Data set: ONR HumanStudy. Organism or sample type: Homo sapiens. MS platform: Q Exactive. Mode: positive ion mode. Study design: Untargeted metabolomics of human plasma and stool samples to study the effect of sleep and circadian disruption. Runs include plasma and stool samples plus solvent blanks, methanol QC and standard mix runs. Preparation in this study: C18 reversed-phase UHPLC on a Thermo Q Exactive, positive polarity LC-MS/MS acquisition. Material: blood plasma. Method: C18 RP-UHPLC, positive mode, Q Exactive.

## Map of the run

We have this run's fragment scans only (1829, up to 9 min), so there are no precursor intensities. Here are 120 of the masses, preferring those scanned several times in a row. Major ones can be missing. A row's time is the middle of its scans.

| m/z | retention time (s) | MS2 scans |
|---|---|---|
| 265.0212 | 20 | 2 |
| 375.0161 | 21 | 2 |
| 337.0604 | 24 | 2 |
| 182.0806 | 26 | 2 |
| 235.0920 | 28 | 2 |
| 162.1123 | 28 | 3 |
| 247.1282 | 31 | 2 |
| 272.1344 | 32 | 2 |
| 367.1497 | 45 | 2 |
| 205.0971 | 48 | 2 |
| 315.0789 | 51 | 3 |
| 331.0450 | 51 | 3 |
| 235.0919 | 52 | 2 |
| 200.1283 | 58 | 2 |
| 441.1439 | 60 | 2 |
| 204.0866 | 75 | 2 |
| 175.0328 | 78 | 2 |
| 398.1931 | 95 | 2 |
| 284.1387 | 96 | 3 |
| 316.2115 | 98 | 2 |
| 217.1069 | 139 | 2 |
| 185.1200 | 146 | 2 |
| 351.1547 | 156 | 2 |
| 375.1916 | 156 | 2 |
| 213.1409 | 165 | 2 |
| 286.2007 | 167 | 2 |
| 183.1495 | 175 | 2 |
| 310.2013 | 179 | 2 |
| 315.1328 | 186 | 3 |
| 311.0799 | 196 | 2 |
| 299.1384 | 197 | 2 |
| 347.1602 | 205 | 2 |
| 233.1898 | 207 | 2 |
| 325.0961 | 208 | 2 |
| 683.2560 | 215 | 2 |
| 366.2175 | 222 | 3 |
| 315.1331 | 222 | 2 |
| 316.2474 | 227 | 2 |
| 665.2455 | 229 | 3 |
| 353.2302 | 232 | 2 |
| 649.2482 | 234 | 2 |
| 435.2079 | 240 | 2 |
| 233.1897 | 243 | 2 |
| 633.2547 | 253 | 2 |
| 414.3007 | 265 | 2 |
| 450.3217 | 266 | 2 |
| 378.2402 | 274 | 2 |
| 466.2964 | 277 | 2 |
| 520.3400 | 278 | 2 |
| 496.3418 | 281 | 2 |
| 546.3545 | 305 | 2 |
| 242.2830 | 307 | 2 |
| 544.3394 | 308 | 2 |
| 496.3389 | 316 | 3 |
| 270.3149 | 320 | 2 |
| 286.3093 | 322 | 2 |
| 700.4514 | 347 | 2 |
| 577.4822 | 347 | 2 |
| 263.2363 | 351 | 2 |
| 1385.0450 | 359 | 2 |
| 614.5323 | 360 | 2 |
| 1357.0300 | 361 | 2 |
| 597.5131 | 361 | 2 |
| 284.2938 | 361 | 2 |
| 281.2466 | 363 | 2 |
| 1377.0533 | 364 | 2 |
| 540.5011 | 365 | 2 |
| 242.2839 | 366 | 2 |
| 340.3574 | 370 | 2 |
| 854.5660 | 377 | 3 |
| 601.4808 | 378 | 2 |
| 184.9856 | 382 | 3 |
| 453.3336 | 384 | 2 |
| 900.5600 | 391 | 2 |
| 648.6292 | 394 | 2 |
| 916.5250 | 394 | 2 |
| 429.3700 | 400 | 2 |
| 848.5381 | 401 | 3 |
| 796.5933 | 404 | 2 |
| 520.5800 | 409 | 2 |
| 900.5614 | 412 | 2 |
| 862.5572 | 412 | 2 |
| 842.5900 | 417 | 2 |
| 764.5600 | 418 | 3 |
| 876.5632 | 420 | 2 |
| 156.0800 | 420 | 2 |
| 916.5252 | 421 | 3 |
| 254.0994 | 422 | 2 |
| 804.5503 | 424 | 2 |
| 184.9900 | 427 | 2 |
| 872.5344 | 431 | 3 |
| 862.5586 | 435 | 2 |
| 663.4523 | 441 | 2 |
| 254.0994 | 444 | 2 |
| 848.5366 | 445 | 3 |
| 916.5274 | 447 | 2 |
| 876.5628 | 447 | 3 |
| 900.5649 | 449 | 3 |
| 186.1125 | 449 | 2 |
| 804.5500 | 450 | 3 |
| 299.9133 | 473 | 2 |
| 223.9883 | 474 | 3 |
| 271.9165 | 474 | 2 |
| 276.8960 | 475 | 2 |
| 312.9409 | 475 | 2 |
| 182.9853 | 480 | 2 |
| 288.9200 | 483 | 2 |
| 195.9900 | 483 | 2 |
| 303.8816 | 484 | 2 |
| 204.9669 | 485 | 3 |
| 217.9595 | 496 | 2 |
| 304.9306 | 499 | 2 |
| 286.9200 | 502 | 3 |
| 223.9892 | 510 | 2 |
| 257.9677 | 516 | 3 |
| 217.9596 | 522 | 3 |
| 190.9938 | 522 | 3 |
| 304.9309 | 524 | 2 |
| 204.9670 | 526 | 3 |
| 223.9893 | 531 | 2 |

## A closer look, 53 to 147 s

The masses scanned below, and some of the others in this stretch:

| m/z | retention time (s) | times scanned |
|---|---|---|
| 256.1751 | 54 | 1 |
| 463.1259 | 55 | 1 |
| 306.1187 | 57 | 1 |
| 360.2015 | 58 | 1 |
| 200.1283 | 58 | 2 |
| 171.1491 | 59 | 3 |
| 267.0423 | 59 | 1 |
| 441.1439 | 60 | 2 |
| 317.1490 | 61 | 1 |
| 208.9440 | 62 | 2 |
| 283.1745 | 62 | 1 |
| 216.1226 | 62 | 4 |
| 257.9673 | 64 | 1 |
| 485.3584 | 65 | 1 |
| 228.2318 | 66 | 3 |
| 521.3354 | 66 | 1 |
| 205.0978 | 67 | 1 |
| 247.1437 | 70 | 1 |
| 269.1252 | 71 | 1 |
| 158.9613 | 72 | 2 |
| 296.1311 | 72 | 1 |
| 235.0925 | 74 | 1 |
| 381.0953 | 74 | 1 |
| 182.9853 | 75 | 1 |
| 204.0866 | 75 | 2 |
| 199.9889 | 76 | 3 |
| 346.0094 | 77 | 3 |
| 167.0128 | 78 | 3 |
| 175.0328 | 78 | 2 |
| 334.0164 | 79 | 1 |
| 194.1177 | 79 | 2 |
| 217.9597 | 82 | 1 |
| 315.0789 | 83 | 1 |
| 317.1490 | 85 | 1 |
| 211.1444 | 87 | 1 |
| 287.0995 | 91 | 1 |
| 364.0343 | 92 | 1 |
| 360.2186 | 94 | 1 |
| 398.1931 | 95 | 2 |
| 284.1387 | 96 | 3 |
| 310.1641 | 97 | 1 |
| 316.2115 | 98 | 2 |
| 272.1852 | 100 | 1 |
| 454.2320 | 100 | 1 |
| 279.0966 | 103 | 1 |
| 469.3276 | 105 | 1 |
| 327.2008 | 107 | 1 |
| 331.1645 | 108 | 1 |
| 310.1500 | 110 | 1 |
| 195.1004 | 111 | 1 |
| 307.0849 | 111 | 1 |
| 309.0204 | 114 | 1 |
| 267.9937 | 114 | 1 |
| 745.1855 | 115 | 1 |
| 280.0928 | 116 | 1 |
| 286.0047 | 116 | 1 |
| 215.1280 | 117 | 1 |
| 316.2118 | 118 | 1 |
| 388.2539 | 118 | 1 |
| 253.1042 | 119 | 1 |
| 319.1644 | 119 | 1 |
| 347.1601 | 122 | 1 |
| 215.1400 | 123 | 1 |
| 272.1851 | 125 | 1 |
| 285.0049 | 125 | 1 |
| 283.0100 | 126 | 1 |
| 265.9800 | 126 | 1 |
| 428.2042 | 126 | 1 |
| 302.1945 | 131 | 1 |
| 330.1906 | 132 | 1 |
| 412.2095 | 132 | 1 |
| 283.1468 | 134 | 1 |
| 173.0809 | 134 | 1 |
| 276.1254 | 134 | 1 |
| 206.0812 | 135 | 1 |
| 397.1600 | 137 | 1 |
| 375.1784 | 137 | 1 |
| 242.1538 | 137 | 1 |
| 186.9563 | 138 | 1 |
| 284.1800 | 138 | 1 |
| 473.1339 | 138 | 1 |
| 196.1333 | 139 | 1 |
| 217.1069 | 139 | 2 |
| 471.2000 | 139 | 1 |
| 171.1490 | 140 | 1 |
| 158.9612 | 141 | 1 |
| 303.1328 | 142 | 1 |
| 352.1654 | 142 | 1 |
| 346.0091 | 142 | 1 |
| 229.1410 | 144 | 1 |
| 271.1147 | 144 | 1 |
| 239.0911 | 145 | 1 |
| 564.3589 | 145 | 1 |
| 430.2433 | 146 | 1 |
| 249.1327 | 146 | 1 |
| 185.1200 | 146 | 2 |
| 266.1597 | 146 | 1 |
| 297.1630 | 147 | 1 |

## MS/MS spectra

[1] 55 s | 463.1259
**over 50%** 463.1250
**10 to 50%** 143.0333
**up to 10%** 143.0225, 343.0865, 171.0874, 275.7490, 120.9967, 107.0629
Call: Tentatively Cc1cc(C)nc(NS(=O)(=O)c2ccc(NC3OC(CO)C(O)C(O)C3O)cc2)n1 (C18H24N4O7S, [M+Na]+). Estimated probability 0.68. Likely class: Benzene and substituted derivatives. This ion alone may not settle the call.

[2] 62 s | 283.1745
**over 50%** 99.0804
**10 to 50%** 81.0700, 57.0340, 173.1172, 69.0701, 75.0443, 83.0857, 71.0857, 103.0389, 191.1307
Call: Assigned ions: 173.1172 C9H17O3+, 99.0804 C6H11O+, 81.0700 C6H9+, 75.0443 C3H7O2+, 69.0701 C5H9+, 57.0340 C3H5O+. Ion C12H27O7+, likely [M+H]+ of C12H26O7; structure open. Estimated probability 0.99. Likely class: Glycerolipids.
Chance of each structure for C12H26O7 [M+H]+: CCC(CO)(COCC(O)CO)COCC(O)CO 0.47; CCC(CO)(COC(CO)CO)COC(CO)CO (in silico) 0.04; other 0.49

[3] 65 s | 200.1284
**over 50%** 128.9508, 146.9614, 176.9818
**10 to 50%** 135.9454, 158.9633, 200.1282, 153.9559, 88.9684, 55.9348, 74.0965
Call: Ion formula probably C10H18NO3+. May be an in-source fragment. Much of the strong signal is not assigned to this ion.

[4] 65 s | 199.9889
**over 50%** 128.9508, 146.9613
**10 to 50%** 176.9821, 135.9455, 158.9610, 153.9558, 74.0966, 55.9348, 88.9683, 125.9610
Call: Likely inorganic or metal-containing ion. Estimated probability 0.80.

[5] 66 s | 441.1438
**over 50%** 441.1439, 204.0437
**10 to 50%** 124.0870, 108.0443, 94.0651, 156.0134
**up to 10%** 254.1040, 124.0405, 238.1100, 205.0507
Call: Comes out with scan 1, and together they fit one molecule, C18H24N4O7S, as [M+Na]+ there and [M+H]+ here. Fragments: 156.0134 C2H6NO7+, 124.0870 C6H10N3+, 108.0443 C6H6NO+, 94.0651 C6H8N+. Likely Cc1cc(C)nc(NS(=O)(=O)c2ccc(NC3OC(CO)C(O)C(O)C3O)cc2)n1 (C18H24N4O7S, [M+H]+). Estimated probability 0.72. Likely class: Benzene and substituted derivatives.
Chance of each structure for C18H24N4O7S [M+H]+: Cc1cc(C)nc(NS(=O)(=O)c2ccc(NC3OC(CO)C(O)C(O)C3O)cc2)n1 0.72; other 0.28

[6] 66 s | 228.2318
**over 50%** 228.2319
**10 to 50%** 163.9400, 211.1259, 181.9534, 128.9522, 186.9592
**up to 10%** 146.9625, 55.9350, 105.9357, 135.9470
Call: Likely inorganic or metal-containing ion. Estimated probability 0.80.

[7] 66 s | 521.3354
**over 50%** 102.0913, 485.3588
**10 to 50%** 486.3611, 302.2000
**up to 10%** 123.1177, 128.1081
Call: Losses from the precursor: HCl to 485.3588. Low-mass fragments fit 123.1177 C9H15+. No confident formula. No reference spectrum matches.

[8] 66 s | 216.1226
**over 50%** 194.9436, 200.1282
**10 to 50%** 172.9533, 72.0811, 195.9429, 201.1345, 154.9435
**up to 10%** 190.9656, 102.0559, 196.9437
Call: Ion formula probably C10H18NO4+. This scan alone may not settle the call. Much of the strong signal is not assigned to this ion.

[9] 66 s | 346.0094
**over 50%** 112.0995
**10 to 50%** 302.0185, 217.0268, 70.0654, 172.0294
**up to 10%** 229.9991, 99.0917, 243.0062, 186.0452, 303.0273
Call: Losses from the precursor: CO2 to 302.0185. Low-mass fragments fit 99.0917 C5H11N2+, 70.0654 C4H8N+. Often a marker: 70.0654 (proline immonium); isomers are possible. No confident formula. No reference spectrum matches.

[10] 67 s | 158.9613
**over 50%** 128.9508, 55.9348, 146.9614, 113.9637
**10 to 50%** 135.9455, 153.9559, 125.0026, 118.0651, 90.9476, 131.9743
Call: Likely salt cluster ion. Estimated probability 0.80.

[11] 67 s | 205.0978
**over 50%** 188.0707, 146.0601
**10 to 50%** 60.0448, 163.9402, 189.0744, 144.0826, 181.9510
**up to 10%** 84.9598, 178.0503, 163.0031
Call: Losses from the precursor: NH3 to 188.0707. Fragments: 188.0707 C11H10NO2+, 146.0601 C9H8NO+. Tentatively Tryptophan, NC(Cc1c[nH]c2ccccc12)C(=O)O (C11H12N2O2, [M+H]+). Estimated probability 0.63.
Chance of each structure for C11H12N2O2 [M+H]+: Tryptophan, NC(Cc1c[nH]c2ccccc12)C(=O)O 0.63; 2-(1H-indol-3-ylmethylamino)acetic acid, O=C(O)CNCc1c[nH]c2ccccc12 0.03; other 0.34

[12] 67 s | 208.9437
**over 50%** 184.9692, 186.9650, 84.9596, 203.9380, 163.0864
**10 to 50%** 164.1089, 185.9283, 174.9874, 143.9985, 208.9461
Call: Likely inorganic or metal-containing ion. Estimated probability 0.80.

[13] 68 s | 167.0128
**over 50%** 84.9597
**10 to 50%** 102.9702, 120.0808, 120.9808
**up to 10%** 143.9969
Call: Likely inorganic or metal-containing ion. Estimated probability 0.80.

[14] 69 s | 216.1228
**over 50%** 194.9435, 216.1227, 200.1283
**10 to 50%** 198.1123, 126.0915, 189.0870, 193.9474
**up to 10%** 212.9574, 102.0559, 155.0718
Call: Losses from the precursor: H2O to 198.1123. Ion formula probably C10H18NO4+. This scan alone may not settle the call.

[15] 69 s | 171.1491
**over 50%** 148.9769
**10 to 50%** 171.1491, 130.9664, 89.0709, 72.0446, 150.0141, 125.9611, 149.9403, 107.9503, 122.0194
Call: Fragment formulas: 89.0709 C3H9N2O+, 72.0446 C3H6NO+. Ion formula probably C9H19N2O+. Much of the strong signal is not assigned to this ion.

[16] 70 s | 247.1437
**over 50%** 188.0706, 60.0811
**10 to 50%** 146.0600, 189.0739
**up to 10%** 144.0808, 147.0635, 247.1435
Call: Losses: C3H9N (trimethylamine) to 188.0706. Marker ions: 60.0811 protonated trimethylamine. Neutral formula C14H18N2O2 ([M+H]+); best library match Hypaphorine, SMILES C[N+](C)(C)C(Cc1c[nH]c2ccccc12)C(=O)[O-].

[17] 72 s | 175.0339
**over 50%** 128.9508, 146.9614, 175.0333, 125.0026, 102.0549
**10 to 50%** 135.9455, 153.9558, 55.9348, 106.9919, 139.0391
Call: No confident formula. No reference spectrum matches.

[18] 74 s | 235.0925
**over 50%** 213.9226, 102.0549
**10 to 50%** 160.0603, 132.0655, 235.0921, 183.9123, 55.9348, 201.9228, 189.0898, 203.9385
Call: Losses from the precursor: C2H5NO2 to 160.0603. Assigned ions: 160.0603 C6H10NO4+, 132.0655 C5H10NO3+, 102.0549 C4H8NO2+. Composition C8H15N2O6+; not identified further.

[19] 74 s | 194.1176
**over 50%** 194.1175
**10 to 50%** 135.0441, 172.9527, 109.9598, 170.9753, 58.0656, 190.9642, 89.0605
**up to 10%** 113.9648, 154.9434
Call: Losses from the precursor: C3H9N to 135.0441. Fragment formulas: 135.0441 C8H7O2+, 58.0656 C3H8N+. Ion formula probably C11H16NO2+.

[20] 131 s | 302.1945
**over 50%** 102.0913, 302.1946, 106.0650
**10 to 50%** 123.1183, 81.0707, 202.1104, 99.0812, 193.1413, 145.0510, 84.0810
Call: Ion formula probably C15H28NO5+. This scan alone may not settle the call. Estimated probability 0.85.

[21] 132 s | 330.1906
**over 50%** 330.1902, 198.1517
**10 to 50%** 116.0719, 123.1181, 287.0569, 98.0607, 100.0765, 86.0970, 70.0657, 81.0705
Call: Ion formula probably C16H28NO6+. This scan alone may not settle the call.

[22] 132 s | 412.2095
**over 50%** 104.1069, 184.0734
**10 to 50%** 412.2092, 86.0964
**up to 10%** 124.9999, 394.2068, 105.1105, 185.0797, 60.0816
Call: Fragments: 184.0734 C5H15NO4P+, 104.1069 C5H14NO+, 86.0964 C5H12N+. A weak lead: LPC 9:1;O, C17H34NO8P, [M+H]+. Estimated probability 0.75.

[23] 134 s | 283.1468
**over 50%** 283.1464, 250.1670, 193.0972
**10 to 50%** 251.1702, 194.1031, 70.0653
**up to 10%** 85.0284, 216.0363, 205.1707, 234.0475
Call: Ranked ion formulas (unconfirmed): C14H23N2O2S+, score 0.73. The first would be C14H22N2O2S as [M+H]+. Under C14H23N2O2S+: fragment formulas: 205.1707 C13H21N2+, 193.0972 C10H13N2O2+, 85.0284 C4H5O2+, 70.0653 C4H8N+. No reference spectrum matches.

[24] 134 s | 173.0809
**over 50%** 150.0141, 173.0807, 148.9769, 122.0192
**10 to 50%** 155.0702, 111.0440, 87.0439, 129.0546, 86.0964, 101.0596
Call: Losses from the precursor: H2O to 155.0702. Low-mass fragments fit 87.0439 C4H7O2+. No confident formula. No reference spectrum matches.

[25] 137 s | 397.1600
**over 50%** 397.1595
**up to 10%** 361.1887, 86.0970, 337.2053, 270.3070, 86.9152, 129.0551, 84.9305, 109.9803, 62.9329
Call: Low-mass fragments fit 129.0551 C6H9O3+, 86.0970 C5H12N+. Often a marker: 86.0970 (leucine or isoleucine immonium); isomers are possible. No confident formula. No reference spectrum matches.

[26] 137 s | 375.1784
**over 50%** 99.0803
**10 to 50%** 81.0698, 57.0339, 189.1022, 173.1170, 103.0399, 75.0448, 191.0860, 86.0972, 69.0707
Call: Low-mass fragments fit 86.0972 C5H12N+, 81.0698 C6H9+, 75.0448 C3H7O2+, 69.0707 C5H9+, 57.0339 C3H5O+. No confident formula. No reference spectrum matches.

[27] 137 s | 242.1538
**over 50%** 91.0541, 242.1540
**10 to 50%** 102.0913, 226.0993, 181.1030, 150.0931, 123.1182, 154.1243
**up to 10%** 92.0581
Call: Composition C16H20NO+; not identified further. This scan alone may not settle the call. Estimated probability 0.97.

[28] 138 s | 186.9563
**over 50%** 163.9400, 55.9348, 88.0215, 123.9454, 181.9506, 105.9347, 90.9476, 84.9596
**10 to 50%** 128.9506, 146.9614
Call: Likely inorganic or metal-containing ion. Estimated probability 0.80.

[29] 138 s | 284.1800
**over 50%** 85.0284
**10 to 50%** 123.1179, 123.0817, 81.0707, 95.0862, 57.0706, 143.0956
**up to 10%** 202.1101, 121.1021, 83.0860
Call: Low-mass fragments fit 121.1021 C9H13+, 95.0862 C7H11+, 83.0860 C6H11+, 81.0707 C6H9+, 57.0706 C4H9+. No confident formula. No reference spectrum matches.

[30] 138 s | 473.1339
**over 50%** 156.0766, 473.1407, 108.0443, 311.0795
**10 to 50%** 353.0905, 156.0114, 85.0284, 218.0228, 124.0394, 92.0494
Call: Losses from the precursor: C6H10O5 to 311.0795. Low-mass fragments fit 124.0394 C6H6NO2+, 92.0494 C6H6N+, 85.0284 C4H5O2+. No confident formula. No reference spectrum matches.

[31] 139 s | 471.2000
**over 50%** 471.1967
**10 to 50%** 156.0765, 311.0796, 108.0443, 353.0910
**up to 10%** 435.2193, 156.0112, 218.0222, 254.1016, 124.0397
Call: Low-mass fragments fit 156.0765 C6H10N3O2+, 124.0397 C6H6NO2+. No confident formula. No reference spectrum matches.

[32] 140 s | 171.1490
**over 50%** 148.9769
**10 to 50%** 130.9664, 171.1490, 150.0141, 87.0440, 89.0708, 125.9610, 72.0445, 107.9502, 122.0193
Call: Assigned ions: 89.0708 C3H9N2O+, 72.0445 C3H6NO+. Ion formula probably C9H19N2O+. Much of the strong signal is not assigned to this ion.

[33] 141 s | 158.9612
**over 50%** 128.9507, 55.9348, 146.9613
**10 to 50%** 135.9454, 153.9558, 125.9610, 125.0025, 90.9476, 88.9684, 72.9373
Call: Likely inorganic or metal-containing ion. Estimated probability 0.80.

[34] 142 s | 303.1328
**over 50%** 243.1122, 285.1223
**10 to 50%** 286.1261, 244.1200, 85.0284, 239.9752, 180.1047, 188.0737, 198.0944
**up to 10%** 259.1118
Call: Losses from the precursor: H2O to 285.1223, C2H4O2 to 243.1122. Low-mass fragments fit 85.0284 C4H5O2+. No confident formula. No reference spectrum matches.

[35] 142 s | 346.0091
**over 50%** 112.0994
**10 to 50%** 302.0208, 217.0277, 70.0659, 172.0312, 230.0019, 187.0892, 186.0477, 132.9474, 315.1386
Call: Likely iron adduct ion: FeC10H14N2O8+. This scan alone may not settle the call. Estimated probability 0.69.

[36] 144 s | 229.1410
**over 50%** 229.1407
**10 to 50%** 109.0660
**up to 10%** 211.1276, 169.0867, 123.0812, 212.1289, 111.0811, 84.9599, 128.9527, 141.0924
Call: Low-mass fragments fit 169.0867 C9H13O3+. No confident formula. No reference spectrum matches.

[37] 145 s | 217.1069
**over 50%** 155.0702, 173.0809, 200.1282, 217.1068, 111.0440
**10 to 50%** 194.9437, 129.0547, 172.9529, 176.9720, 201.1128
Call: Assigned product ions: 173.0809 C8H13O4+, 155.0702 C8H11O3+, 111.0440 C6H7O2+. Ion formula probably C10H17O5+. Estimated probability 0.66.
Chance of each structure: Lactone G (AA-DEG), O=C1CCCCC(=O)OCCOCCO1 as [M+H]+ 0.08; bis(2-hydroxyethyl) hexanedioate, O=C(CCCCC(=O)OCCO)OCCO as [M+H-H2O]+ 0.03; other 0.89

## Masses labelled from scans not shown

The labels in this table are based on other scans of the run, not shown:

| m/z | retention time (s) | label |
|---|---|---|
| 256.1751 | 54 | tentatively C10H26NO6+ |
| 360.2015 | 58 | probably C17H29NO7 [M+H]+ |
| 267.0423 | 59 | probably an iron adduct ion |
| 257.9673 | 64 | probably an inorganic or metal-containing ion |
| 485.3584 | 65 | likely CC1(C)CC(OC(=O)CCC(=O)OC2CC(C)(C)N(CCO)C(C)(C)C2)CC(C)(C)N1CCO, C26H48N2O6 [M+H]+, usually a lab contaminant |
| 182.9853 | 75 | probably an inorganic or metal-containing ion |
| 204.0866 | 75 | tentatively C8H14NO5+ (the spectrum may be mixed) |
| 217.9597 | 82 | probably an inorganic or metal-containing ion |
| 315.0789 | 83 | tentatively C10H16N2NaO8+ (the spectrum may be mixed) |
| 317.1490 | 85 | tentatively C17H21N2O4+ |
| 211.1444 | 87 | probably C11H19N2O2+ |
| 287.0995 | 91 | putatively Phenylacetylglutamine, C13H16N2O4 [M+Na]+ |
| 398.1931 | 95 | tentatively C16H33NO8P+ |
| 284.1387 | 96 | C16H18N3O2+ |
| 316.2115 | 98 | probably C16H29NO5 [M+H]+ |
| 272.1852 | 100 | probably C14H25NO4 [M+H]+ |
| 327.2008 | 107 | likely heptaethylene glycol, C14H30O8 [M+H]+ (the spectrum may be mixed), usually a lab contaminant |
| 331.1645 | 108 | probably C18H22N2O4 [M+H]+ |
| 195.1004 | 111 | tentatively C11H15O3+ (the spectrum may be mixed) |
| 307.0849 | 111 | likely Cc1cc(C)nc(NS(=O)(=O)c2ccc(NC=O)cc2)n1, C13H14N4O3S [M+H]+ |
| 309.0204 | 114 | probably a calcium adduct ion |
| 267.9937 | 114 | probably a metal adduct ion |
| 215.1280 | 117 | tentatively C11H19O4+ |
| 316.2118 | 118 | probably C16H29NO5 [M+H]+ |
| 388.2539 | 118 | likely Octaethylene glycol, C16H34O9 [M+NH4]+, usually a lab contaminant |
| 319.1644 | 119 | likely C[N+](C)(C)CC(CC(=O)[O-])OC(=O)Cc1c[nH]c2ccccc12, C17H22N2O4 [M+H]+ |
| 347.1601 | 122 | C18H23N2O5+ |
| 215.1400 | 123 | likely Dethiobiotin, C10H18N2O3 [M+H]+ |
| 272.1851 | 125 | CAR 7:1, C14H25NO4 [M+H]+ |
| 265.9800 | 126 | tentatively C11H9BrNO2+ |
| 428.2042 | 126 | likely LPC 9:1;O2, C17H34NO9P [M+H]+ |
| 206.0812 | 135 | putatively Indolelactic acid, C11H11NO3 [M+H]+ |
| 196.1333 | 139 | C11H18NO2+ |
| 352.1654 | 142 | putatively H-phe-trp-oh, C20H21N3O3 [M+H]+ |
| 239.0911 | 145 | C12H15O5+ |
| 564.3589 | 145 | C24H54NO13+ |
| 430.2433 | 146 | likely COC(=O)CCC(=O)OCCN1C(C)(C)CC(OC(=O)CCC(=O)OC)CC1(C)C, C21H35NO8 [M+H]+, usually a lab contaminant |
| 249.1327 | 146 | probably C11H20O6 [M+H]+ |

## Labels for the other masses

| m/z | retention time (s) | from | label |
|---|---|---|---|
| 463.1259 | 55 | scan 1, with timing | probably [M+Na]+ of the molecule that gives 441.1439 (C18H24N4O7S) |
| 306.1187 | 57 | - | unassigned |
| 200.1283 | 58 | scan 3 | tentatively C10H18NO3+ (the spectrum may be mixed) |
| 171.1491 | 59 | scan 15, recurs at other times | tentatively C9H19N2O+ (the spectrum may be mixed) (perhaps background, or a peak's tail) |
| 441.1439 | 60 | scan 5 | likely Cc1cc(C)nc(NS(=O)(=O)c2ccc(NC3OC(CO)C(O)C(O)C3O)cc2)n1, C18H24N4O7S [M+H]+ |
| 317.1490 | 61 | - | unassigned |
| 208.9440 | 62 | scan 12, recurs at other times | probably an inorganic or metal-containing ion (perhaps background, or a peak's tail) |
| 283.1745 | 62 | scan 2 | probably C12H26O7 [M+H]+ |
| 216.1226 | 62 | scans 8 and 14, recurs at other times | tentatively C10H18NO4+ (the spectrum may be mixed) (perhaps background, or a peak's tail) |
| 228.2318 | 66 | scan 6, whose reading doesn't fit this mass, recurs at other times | unassigned (perhaps background, or a peak's tail) |
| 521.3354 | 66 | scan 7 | unassigned |
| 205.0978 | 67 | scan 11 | tentatively Tryptophan, C11H12N2O2 [M+H]+ |
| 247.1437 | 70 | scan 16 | putatively Hypaphorine, C14H18N2O2 [M+H]+ |
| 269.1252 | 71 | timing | probably [M+Na]+ of the molecule that gives 247.1437 (putatively Hypaphorine) |
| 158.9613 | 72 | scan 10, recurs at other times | probably a salt cluster ion (perhaps background, or a peak's tail) |
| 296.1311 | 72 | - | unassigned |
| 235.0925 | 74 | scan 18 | probably C8H15N2O6+ |
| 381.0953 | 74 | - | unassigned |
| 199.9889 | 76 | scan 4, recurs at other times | probably an inorganic or metal-containing ion (perhaps background, or a peak's tail) |
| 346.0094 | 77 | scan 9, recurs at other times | unassigned (perhaps background, or a peak's tail) |
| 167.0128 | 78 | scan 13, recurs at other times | probably an inorganic or metal-containing ion (perhaps background, or a peak's tail) |
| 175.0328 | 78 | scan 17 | unassigned |
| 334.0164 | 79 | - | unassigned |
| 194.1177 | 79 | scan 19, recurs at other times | tentatively C11H16NO2+ (perhaps background, or a peak's tail) |
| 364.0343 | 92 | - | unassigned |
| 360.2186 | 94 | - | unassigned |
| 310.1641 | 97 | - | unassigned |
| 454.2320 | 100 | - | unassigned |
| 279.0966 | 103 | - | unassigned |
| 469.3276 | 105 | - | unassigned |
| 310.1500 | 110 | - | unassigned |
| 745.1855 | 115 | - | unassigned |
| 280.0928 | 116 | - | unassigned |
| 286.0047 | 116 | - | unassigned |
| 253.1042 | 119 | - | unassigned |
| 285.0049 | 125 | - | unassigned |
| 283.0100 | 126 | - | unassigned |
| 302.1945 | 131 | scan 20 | tentatively C15H28NO5+ |
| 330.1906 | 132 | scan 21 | tentatively C16H28NO6+ |
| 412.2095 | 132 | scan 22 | tentatively LPC 9:1;O, C17H34NO8P [M+H]+ |
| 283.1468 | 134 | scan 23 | unassigned |
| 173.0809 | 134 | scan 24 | unassigned |
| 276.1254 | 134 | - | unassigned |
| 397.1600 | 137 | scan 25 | unassigned |
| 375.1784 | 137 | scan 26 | unassigned |
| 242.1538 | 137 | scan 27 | probably C16H20NO+ |
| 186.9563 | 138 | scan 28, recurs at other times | probably an inorganic or metal-containing ion (perhaps background, or a peak's tail) |
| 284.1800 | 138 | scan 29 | unassigned |
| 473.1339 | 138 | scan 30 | unassigned |
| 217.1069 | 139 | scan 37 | tentatively C10H17O5+ |
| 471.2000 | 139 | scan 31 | unassigned |
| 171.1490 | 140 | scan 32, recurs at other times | tentatively C9H19N2O+ (the spectrum may be mixed) (perhaps background, or a peak's tail) |
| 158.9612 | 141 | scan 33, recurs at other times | probably an inorganic or metal-containing ion (perhaps background, or a peak's tail) |
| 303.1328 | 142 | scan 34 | unassigned |
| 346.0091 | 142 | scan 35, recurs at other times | probably an iron adduct ion (perhaps background, or a peak's tail) |
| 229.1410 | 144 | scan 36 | unassigned |
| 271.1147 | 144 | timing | probably [M+Na]+ of the molecule that gives 249.1327 (C11H20O6) |
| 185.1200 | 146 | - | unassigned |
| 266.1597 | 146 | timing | probably [M+NH4]+ of the molecule that gives 249.1327 (C11H20O6) |
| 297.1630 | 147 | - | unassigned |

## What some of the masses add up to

- At 60 s, 2 masses probably come from one molecule, likely Cc1cc(C)nc(NS(=O)(=O)c2ccc(NC3OC(CO)C(O)C(O)C3O)cc2)n1 (C18H24N4O7S): 441.1439 [M+H]+ and 463.1259 [M+Na]+.
- At 70 s, 2 masses probably come from one molecule, putatively Hypaphorine (C14H18N2O2): 247.1437 [M+H]+ and 269.1252 [M+Na]+.
- At 146 s, 3 masses probably come from one molecule, C11H20O6: 249.1327 [M+H]+, 271.1147 [M+Na]+ and 266.1597 [M+NH4]+.